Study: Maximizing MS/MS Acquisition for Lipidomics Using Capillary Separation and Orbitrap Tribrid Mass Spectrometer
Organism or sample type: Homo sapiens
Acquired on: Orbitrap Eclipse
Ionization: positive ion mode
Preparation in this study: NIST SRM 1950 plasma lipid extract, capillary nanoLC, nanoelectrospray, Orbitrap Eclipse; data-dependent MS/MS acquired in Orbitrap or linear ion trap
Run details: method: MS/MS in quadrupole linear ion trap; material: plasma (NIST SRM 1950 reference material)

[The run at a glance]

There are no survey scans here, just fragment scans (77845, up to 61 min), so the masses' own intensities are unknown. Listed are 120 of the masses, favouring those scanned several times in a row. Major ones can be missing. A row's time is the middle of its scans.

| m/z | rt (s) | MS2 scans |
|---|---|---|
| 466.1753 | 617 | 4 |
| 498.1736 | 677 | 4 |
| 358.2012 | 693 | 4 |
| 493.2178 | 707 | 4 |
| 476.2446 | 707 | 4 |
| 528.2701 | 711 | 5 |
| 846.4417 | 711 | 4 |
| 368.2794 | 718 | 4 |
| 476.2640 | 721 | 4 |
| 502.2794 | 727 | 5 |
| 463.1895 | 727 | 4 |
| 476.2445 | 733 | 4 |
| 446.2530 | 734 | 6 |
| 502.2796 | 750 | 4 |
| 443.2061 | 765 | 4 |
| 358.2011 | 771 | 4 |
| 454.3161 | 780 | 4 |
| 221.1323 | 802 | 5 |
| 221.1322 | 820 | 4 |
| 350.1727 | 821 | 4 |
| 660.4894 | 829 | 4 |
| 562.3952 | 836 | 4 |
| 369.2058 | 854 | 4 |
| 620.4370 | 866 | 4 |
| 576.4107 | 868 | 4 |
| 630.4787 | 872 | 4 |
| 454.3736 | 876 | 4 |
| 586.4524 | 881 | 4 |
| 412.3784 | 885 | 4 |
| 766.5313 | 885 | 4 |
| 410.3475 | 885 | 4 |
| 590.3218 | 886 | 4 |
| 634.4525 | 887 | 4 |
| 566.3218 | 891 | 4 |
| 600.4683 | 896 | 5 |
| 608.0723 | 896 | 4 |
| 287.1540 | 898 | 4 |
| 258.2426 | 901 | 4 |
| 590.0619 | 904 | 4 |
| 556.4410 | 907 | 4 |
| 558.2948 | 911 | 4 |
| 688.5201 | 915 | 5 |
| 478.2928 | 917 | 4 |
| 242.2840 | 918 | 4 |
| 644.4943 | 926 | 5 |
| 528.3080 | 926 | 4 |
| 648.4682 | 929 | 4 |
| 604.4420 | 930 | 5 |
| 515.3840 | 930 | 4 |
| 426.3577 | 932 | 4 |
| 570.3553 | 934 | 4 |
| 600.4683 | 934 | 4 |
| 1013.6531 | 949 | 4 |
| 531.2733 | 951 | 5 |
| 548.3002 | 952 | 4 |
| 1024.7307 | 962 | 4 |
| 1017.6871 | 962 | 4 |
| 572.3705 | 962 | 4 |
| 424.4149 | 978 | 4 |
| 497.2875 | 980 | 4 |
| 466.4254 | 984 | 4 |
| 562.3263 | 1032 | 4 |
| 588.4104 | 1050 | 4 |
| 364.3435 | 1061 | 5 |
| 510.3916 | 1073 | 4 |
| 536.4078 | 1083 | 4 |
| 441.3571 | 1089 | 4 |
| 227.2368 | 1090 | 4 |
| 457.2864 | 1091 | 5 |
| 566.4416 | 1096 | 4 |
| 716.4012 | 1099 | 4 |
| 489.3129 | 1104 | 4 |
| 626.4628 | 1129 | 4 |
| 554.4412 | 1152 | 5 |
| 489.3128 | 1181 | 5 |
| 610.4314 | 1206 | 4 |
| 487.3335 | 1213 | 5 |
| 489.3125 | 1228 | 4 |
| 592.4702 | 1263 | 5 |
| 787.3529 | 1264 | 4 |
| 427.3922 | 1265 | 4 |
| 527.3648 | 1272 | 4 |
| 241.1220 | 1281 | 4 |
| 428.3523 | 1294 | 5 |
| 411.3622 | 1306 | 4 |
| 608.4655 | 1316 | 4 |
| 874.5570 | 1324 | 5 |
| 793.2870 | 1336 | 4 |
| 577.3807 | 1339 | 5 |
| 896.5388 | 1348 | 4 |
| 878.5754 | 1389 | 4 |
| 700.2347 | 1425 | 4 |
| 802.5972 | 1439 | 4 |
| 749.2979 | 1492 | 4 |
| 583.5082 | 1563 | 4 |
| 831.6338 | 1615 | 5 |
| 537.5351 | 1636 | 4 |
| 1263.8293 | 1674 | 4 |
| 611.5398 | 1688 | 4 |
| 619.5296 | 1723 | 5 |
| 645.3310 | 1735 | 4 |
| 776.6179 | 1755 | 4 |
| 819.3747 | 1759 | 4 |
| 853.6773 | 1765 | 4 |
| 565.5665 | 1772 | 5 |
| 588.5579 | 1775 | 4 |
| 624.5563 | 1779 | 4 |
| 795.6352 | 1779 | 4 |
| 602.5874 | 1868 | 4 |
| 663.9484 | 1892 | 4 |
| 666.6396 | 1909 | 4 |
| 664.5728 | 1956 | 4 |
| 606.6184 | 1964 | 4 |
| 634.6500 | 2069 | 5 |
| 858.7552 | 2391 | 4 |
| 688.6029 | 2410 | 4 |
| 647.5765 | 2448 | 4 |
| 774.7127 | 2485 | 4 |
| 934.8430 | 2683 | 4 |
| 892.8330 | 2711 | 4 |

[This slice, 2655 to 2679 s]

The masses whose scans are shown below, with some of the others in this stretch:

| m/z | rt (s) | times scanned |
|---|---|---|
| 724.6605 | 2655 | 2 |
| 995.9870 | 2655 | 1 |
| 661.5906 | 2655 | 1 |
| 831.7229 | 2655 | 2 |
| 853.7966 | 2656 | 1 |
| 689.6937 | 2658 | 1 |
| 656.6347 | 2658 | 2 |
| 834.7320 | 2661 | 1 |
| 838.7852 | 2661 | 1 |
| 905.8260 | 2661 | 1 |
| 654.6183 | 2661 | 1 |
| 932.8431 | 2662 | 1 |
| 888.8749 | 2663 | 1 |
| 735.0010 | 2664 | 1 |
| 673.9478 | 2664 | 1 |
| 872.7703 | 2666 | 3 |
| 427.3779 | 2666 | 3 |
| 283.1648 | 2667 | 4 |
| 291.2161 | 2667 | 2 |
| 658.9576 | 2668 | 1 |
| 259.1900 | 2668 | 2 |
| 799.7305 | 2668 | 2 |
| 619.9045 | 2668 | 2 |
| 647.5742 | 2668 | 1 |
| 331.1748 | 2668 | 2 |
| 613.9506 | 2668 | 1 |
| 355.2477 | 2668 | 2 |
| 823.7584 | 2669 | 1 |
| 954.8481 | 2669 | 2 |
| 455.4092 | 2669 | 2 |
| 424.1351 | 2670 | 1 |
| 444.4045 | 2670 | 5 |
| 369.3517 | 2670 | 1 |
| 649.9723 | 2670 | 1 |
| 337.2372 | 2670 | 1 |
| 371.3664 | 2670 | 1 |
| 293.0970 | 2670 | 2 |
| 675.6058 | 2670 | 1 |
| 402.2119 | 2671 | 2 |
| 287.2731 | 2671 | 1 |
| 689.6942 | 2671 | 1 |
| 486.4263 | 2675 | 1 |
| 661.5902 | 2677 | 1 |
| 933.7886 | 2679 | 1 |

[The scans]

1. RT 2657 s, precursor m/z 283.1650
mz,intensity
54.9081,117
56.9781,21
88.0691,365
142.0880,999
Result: Ion formula probably C14H23N2O4+. A better scan would help confirm this. Some main peaks are unassigned, so the spectrum may be mixed.

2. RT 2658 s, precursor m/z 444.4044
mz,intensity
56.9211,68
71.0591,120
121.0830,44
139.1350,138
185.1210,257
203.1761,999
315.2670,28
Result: Ion formula C26H54NO4+; adduct and structure open. A better scan would help confirm this. Some main peaks are unassigned, so the spectrum may be mixed.

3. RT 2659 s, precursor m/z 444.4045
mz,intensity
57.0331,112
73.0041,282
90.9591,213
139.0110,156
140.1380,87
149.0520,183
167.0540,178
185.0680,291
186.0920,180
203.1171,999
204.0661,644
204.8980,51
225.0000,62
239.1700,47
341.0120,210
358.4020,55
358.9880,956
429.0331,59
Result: Ion formula probably C26H54NO4+.

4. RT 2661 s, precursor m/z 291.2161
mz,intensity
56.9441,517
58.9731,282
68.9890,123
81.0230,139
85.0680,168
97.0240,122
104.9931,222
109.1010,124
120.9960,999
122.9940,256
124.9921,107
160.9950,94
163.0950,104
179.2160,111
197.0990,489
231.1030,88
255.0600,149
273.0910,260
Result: No confident formula. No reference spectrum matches.

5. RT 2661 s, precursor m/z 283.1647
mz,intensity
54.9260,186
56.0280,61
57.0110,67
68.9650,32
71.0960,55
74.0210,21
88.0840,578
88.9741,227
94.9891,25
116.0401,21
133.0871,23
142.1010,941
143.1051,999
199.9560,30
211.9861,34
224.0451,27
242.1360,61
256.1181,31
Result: Ion formula probably C14H23N2O4+. A better scan would help confirm this. Some main peaks are unassigned, so the spectrum may be mixed.

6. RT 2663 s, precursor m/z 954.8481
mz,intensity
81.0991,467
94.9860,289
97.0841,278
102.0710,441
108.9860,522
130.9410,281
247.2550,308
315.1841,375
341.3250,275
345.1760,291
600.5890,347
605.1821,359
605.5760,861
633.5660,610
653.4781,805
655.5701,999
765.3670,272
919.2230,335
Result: Ion formula C61H112NO6+; adduct and structure open. Some main peaks are unassigned, so the spectrum may be mixed.

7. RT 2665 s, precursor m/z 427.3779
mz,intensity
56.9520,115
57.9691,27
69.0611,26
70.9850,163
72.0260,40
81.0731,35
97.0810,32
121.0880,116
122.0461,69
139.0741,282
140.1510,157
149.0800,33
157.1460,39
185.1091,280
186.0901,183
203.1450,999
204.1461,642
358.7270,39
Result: Ion formula C26H51O4+; adduct and structure open. A better scan would help confirm this. Some main peaks are unassigned, so the spectrum may be mixed.

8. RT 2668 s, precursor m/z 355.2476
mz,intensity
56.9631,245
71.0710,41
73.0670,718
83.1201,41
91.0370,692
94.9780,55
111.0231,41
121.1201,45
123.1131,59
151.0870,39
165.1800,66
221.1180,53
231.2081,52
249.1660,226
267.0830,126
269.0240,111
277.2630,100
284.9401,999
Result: Ion formula probably C20H35O5+. This ion alone may not settle the call. Some main peaks are unassigned, so the spectrum may be mixed.

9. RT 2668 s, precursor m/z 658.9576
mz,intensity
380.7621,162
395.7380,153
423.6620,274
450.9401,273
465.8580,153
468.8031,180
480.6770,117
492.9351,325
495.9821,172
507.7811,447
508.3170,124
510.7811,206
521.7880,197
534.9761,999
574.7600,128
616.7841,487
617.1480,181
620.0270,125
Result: Likely inorganic or metal-containing ion. Estimated probability 0.65.

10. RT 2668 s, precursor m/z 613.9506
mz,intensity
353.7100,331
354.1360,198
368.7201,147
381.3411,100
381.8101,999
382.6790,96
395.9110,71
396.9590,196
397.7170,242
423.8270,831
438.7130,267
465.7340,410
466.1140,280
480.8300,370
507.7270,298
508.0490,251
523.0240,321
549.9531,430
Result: Likely inorganic or metal-containing ion. Estimated probability 0.65.

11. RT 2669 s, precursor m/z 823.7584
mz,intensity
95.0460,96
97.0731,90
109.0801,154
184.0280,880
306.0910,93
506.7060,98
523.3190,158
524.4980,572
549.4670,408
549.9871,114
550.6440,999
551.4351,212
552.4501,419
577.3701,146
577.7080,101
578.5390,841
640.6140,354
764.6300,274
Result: Ion formula probably C51H100NO6+. What was isolated is the M+1 isotope of that ion.

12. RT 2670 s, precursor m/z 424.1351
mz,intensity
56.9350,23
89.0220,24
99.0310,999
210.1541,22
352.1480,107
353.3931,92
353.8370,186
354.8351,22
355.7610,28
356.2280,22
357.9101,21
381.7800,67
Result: Ranked ion formulas (unconfirmed): C18H22N3O9+ 0.09. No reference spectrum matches.

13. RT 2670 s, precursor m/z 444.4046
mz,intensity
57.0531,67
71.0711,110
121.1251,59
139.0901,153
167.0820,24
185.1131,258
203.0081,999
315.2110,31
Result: Ion formula probably C26H54NO4+. Some main peaks are unassigned, so the spectrum may be mixed.

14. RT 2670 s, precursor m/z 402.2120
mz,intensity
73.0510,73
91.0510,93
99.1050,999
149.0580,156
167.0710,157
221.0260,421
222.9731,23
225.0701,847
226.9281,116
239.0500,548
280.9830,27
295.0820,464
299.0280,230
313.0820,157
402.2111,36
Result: Likely siloxane background ion. A better scan would help confirm this. Estimated probability 0.93.

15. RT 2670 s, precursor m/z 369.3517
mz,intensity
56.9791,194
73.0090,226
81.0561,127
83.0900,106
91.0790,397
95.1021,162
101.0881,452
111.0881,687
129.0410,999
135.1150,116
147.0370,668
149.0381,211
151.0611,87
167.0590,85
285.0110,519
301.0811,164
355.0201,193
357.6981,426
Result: Ion formula probably C27H45+. Possibly formed in the source. Some main peaks are unassigned, so the spectrum may be mixed.

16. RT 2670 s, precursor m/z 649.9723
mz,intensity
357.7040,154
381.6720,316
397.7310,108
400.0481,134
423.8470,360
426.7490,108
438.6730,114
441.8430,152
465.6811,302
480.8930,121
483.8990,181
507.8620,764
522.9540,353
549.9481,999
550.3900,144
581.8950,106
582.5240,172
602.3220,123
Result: Likely inorganic or metal-containing ion. Estimated probability 0.65.

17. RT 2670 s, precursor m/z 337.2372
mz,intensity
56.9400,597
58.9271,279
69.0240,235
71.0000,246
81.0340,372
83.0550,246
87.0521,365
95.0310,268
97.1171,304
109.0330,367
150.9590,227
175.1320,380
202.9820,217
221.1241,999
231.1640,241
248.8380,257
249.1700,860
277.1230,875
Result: Ion formula probably C20H33O4+. Some main peaks are unassigned, so the spectrum may be mixed.

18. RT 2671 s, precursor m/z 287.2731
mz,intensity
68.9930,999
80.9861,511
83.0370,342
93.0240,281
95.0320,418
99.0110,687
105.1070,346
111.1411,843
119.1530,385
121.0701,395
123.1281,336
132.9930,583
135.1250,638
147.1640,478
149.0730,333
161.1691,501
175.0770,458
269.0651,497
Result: No confident formula. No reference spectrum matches.

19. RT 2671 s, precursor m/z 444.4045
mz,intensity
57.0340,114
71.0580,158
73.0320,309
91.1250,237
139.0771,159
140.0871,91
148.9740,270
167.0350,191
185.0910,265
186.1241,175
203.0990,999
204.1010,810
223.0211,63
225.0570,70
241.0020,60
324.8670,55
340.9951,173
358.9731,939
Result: Ion formula probably C26H54NO4+. Some main peaks are unassigned, so the spectrum may be mixed.

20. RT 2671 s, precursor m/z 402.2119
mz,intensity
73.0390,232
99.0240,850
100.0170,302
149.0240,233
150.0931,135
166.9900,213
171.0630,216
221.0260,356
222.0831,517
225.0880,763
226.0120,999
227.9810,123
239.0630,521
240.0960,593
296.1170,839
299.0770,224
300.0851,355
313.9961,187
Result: Likely siloxane background ion. A better scan would help confirm this. Estimated probability 0.93.

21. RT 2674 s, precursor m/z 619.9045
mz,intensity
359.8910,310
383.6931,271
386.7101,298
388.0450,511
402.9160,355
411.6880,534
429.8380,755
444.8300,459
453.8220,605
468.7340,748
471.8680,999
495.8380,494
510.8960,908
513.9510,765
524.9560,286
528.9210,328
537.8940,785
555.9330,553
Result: Likely inorganic or metal-containing ion. Estimated probability 0.65.

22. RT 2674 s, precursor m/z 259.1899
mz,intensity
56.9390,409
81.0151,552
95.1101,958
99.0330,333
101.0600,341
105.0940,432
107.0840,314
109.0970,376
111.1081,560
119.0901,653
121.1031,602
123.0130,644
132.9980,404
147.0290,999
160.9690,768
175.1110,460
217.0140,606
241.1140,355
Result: No confident formula. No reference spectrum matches.

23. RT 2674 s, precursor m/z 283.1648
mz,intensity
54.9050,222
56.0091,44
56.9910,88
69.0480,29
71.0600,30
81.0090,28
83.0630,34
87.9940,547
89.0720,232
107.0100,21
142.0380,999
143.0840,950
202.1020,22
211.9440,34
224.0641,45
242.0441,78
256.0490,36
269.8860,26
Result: Ion formula probably C14H23N2O4+. A better scan would help confirm this.

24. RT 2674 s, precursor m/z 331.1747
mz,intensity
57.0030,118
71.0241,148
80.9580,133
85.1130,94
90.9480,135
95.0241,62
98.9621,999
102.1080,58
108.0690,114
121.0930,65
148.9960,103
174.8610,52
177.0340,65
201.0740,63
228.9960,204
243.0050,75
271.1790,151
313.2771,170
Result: No confident formula. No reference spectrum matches.

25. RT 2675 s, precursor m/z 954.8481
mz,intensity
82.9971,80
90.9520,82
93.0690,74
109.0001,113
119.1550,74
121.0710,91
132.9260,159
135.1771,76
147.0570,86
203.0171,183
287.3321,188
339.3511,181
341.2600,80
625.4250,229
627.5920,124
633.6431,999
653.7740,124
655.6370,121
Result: Ion formula C61H112NO6+; adduct and structure open.

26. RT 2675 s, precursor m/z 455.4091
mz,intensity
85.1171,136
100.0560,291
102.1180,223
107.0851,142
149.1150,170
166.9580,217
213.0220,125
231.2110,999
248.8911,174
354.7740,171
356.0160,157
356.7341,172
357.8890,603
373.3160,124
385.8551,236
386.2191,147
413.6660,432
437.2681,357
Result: Ion formula probably C28H55O4+.

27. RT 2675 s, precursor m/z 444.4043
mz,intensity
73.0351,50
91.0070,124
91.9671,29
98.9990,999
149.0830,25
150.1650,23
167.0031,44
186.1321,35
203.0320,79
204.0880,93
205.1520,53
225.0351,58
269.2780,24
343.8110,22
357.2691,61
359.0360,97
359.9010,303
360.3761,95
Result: Ion formula C26H54NO4+; adduct and structure open. A better scan would help confirm this. Some main peaks are unassigned, so the spectrum may be mixed.

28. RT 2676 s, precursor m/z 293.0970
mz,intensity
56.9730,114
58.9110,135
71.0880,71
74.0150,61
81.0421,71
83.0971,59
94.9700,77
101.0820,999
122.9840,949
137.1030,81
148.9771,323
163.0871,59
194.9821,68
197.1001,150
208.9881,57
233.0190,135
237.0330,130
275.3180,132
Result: Mass differences fit C4H8 to 237.0330. No confident formula. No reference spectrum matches.

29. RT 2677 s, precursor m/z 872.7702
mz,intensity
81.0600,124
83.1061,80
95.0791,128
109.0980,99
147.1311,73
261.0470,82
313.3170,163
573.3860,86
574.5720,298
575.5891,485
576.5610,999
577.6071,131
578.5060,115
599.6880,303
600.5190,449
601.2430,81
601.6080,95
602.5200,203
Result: Ion formula C55H102NO6+; adduct and structure open.

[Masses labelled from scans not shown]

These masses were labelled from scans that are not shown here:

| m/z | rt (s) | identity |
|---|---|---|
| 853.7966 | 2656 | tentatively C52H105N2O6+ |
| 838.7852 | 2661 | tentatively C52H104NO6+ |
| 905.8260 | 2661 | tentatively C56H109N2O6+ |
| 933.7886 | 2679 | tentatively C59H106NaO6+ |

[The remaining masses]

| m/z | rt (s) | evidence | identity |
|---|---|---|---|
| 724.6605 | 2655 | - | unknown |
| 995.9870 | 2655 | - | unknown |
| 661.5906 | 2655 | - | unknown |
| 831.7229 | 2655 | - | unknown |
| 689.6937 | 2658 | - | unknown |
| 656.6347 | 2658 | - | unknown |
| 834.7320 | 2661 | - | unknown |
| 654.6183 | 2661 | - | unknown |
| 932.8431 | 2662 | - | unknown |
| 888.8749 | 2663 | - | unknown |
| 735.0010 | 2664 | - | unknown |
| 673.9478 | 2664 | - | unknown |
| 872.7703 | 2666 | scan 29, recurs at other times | probably C55H102NO6+ (perhaps background, or a peak's tail) |
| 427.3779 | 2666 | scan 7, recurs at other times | probably C26H51O4+ (the spectrum may be mixed) (perhaps background, or a peak's tail) |
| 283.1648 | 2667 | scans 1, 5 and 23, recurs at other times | tentatively C14H23N2O4+ (the spectrum may be mixed) (perhaps background, or a peak's tail) |
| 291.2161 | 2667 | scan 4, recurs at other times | unknown (perhaps background, or a peak's tail) |
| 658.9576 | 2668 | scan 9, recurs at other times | probably an inorganic or metal-containing ion (perhaps background, or a peak's tail) |
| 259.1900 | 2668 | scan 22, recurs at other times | unknown (perhaps background, or a peak's tail) |
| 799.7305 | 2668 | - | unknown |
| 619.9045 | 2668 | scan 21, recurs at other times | probably an inorganic or metal-containing ion (perhaps background, or a peak's tail) |
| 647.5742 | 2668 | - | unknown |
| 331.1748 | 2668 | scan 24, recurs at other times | unknown (perhaps background, or a peak's tail) |
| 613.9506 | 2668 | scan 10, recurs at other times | probably an inorganic or metal-containing ion (perhaps background, or a peak's tail) |
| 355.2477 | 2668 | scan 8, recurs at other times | tentatively C20H35O5+ (the spectrum may be mixed) (perhaps background, or a peak's tail) |
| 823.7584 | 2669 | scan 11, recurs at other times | perhaps an isotope peak of C51H100NO6+ (perhaps background, or a peak's tail) |
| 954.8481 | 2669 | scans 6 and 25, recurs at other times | probably C61H112NO6+ (the spectrum may be mixed) (perhaps background, or a peak's tail) |
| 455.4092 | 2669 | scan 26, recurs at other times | tentatively C28H55O4+ (perhaps background, or a peak's tail) |
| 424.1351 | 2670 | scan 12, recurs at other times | unknown (perhaps background, or a peak's tail) |
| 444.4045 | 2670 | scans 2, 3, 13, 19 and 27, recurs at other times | probably C26H54NO4+ (the spectrum may be mixed) (perhaps background, or a peak's tail) |
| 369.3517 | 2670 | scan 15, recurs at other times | tentatively C27H45+ (the spectrum may be mixed) (perhaps background, or a peak's tail) |
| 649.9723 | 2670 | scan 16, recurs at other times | probably an inorganic or metal-containing ion (perhaps background, or a peak's tail) |
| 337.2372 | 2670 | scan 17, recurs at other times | tentatively C20H33O4+ (the spectrum may be mixed) (perhaps background, or a peak's tail) |
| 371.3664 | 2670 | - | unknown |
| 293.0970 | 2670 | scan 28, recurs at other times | unknown (perhaps background, or a peak's tail) |
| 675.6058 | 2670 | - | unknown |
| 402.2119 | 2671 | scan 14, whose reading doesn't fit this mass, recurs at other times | unknown (perhaps background, or a peak's tail) |
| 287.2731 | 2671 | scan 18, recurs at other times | unknown (perhaps background, or a peak's tail) |
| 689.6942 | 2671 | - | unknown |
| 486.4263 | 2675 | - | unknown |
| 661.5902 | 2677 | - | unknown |